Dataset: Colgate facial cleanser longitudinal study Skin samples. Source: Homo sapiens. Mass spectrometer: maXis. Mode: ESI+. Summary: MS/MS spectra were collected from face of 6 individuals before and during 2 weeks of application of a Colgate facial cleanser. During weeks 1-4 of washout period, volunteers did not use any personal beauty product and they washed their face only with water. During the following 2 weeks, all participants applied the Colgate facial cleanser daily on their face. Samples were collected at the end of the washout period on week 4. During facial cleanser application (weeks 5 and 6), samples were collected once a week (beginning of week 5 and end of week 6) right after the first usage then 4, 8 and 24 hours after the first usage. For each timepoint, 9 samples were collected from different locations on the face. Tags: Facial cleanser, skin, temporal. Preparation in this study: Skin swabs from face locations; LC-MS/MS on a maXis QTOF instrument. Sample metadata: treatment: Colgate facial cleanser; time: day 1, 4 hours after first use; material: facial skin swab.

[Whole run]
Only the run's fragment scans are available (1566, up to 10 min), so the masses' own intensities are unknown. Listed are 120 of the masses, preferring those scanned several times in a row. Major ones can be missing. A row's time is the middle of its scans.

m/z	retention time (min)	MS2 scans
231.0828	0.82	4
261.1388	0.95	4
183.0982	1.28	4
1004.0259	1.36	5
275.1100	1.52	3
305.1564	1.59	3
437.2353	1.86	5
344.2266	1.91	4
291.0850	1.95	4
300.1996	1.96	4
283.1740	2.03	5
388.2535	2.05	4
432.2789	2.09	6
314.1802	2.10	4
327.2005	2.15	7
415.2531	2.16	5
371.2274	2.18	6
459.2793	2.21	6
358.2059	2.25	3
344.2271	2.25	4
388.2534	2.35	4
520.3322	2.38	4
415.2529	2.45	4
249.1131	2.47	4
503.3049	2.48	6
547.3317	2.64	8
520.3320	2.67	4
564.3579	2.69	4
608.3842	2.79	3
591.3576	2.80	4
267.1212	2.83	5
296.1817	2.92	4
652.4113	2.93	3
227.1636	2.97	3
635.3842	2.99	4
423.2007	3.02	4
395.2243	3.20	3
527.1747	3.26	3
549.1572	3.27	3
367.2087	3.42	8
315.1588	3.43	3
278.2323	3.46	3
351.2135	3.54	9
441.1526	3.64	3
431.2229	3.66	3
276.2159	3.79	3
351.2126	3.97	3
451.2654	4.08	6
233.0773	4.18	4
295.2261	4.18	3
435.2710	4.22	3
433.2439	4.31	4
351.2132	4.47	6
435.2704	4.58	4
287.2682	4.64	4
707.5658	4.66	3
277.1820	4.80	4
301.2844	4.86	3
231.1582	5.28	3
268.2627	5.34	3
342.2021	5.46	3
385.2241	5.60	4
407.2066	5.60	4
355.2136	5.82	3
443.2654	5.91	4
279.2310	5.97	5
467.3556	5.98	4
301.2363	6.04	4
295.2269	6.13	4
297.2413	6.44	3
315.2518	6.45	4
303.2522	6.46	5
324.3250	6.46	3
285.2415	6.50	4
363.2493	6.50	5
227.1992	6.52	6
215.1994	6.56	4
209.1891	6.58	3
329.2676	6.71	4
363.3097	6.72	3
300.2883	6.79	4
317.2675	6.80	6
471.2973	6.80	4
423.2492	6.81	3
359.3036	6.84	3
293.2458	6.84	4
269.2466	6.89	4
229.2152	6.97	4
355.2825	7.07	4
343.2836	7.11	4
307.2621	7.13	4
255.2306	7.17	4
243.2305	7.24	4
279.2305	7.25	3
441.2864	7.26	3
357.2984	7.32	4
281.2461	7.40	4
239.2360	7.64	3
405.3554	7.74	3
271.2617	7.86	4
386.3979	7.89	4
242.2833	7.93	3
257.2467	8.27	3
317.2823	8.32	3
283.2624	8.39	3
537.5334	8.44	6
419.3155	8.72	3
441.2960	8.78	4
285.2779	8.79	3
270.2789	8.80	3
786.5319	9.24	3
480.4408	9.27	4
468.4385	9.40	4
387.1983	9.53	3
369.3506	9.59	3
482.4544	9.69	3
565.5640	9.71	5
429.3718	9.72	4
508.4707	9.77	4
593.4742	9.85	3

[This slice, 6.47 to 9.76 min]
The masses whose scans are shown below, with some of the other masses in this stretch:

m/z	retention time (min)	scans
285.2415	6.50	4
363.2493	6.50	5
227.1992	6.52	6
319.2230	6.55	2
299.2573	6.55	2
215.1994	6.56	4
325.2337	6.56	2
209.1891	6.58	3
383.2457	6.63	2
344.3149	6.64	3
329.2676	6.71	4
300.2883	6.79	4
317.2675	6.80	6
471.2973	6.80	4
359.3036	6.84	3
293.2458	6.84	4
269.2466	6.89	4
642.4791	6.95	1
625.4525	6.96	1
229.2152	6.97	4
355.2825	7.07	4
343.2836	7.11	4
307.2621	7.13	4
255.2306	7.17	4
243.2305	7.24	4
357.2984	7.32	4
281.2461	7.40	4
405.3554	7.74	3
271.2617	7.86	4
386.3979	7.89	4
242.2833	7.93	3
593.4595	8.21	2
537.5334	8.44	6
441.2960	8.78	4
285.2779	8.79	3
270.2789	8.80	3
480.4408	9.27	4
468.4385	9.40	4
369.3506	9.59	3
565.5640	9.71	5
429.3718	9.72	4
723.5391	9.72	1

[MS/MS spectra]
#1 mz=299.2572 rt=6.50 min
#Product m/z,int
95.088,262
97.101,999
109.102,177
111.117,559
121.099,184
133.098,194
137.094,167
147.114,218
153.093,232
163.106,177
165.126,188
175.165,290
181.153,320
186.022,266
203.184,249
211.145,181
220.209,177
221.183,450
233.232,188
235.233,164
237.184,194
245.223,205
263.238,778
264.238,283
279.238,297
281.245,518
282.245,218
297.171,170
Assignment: The ion is C18H35O3+. Much of the strong signal is not assigned to this ion.

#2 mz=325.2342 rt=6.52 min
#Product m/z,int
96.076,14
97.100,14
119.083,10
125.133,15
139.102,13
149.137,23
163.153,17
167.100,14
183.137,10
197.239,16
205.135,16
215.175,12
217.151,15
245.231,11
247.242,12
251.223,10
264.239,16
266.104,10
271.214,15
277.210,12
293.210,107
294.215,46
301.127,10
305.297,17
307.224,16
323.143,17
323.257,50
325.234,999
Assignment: The ion is C19H33O4+. This scan alone may not settle the call.

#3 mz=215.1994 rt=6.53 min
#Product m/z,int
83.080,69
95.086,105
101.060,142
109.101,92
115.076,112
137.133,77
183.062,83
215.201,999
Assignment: Tentative composition C13H27O2+. Estimated probability 0.87.
Assigned peaks: m/z 215.201 C13H27O2+ (precursor) | m/z 137.133 C10H17+ | m/z 115.076 C6H11O2+ | m/z 109.101 C8H13+ | m/z 101.060 C5H9O2+ | m/z 95.086 C7H11+
Candidates for C13H26O2 [M+H]+, with the chance of each: 13-hydroxytridecan-2-one, CC(=O)CCCCCCCCCCCO, p=0.14 | something else, p=0.86

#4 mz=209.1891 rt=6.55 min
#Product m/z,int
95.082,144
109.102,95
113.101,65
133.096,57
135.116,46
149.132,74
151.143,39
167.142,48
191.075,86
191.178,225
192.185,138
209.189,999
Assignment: The ion is C14H25O+. This scan alone may not settle the call.

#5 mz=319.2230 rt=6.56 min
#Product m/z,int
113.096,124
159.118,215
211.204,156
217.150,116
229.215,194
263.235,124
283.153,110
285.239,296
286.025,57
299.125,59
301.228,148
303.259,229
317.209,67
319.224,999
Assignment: The ion is C18H32NaO3+. Another ion of the same compound would help confirm this.

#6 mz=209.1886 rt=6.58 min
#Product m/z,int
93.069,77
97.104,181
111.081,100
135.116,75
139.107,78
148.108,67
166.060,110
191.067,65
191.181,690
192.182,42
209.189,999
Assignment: The ion is C14H25O+. This scan alone may not settle the call.

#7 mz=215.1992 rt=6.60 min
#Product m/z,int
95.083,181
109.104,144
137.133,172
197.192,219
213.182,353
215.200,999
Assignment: Tentative composition C13H27O2+. This scan alone may not settle the call.

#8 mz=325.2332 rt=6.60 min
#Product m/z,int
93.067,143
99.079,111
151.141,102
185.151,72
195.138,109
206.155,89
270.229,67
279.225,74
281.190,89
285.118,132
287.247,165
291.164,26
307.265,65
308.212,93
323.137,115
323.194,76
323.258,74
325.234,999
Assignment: The ion is C17H34NaO4+. Another ion of the same compound would help confirm this.

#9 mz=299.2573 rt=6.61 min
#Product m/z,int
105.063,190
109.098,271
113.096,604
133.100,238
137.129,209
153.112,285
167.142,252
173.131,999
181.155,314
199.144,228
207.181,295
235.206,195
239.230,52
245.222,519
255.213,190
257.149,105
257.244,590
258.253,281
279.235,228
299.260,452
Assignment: Ion C18H35O3+, likely [M+H]+ of C18H34O3; structure open. Much of the strong signal is not assigned to this ion.

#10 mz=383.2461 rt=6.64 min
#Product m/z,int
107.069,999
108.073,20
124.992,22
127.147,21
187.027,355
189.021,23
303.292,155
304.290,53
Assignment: Likely 2-(2-tetradecoxyethoxy)ethyl hydrogen sulfate, CCCCCCCCCCCCCCOCCOCCOS(=O)(=O)O or a close isomer (C18H38O6S, [M+H]+). Estimated probability 0.75. Class: Organic sulfuric acids and derivatives.
Assigned peaks: m/z 187.027 C4H11O6S+ | m/z 107.069 C4H11O3+

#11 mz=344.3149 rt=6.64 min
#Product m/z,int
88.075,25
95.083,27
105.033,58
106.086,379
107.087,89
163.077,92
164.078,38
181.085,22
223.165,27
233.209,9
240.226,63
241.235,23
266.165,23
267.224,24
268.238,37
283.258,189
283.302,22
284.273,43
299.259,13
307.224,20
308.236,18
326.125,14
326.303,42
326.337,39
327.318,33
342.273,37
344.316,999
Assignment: Ion C20H42NO3+, likely [M+H]+ of C20H41NO3; structure open.

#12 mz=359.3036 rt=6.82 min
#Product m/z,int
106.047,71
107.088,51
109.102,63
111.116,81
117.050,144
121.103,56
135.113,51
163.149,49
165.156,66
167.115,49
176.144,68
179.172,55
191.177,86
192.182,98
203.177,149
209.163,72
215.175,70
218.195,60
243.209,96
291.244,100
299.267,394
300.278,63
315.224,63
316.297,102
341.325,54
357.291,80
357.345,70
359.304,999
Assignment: Tentative composition C23H39N2O+. This scan alone may not settle the call.

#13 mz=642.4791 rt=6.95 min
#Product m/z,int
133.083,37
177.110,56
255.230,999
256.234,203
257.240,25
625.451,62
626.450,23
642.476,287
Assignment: Likely CCCCCCCCCCCCCC(=O)OCCOCCOCCOCCOCCOCCOCCOCCOCCO or a close isomer (C32H64O11, [M+NH4]+). Estimated probability 0.73. Class: Fatty Acyls.
Assigned peaks: m/z 642.476 C32H68NO11+ (precursor) | m/z 625.451 C32H65O11+ | m/z 255.230 C16H31O2+

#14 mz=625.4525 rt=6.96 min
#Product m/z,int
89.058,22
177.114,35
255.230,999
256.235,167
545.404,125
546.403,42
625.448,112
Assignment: Appears at about the same time as scan 13, and the two masses fit one molecule, C32H64O11, as [M+NH4]+ there and [M+H]+ here. Tentatively CCCCCCCCCCCCCC(=O)OCCOCCOCCOCCOCCOCCOCCOCCOCCO or a related isomer (C32H64O11, [M+H]+). Estimated probability 0.50.
Assigned peaks: m/z 625.448 C32H65O11+ (precursor) | m/z 545.404 C30H57O8+ | m/z 255.230 C16H31O2+

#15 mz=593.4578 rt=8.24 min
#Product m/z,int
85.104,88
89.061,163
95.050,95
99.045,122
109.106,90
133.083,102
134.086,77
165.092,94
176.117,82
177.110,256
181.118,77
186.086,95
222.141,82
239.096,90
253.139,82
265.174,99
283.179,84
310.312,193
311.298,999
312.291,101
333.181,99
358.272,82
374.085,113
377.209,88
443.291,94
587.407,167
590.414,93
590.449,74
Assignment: The ion is C32H65O9+. This scan alone may not settle the call. Much of the strong signal is not assigned to this ion.

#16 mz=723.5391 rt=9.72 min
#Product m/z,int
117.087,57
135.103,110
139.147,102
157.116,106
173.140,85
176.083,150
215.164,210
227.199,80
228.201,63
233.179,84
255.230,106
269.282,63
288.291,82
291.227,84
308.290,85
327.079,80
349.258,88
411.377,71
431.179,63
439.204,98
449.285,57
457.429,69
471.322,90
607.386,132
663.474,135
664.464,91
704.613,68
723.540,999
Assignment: Losses from the precursor: C3H9N to 664.464. Fragments with one fitting formula: 139.147 C10H19+. No confident formula. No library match.

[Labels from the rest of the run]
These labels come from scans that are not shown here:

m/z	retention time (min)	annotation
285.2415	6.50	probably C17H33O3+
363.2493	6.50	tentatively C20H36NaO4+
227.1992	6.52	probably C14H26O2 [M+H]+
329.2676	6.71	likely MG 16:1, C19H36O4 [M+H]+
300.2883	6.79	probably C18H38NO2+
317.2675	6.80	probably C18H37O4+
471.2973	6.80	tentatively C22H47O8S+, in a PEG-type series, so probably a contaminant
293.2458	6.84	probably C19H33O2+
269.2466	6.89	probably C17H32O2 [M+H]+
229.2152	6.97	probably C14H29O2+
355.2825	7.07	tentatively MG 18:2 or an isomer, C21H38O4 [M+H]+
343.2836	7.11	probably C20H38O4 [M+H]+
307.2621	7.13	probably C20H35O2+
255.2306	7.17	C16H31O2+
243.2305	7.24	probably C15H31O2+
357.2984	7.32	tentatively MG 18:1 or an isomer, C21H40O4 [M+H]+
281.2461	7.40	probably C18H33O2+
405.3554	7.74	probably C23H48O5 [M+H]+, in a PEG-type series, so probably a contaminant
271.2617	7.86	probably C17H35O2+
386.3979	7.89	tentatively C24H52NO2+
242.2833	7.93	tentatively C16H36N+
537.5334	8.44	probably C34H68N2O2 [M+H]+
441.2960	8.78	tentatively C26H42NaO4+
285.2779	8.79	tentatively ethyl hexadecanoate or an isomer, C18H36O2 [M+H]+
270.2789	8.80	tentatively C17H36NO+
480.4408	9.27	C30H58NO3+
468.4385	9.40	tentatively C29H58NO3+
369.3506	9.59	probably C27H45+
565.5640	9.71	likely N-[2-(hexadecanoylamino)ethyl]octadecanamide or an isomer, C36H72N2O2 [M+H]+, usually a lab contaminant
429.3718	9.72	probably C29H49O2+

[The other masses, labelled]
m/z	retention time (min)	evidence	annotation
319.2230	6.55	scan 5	probably C18H32NaO3+
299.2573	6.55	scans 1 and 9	probably C18H34O3 [M+H]+ (the spectrum may be mixed)
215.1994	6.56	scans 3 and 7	tentatively C13H27O2+
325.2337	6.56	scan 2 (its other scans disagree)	probably C19H33O4+
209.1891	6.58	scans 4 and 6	probably C14H25O+
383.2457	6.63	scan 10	likely 2-(2-tetradecoxyethoxy)ethyl hydrogen sulfate or an isomer, C18H38O6S [M+H]+, usually a lab contaminant
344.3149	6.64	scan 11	probably C20H41NO3 [M+H]+
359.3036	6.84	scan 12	tentatively C23H39N2O+
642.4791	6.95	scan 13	likely CCCCCCCCCCCCCC(=O)OCCOCCOCCOCCOCCOCCOCCOCCOCCO or an isomer, C32H64O11 [M+NH4]+, usually a lab contaminant
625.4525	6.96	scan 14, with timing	probably [M+H]+ of the molecule that gives 642.4791 (C32H64O11), usually a lab contaminant
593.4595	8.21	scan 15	probably C32H65O9+ (the spectrum may be mixed)
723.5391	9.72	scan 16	unassigned

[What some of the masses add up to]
- At 6.95 min, 2 masses probably come from one molecule, likely CCCCCCCCCCCCCC(=O)OCCOCCOCCOCCOCCOCCOCCOCCOCCO or an isomer (C32H64O11), usually a lab contaminant: 642.4791 [M+NH4]+ and 625.4525 [M+H]+.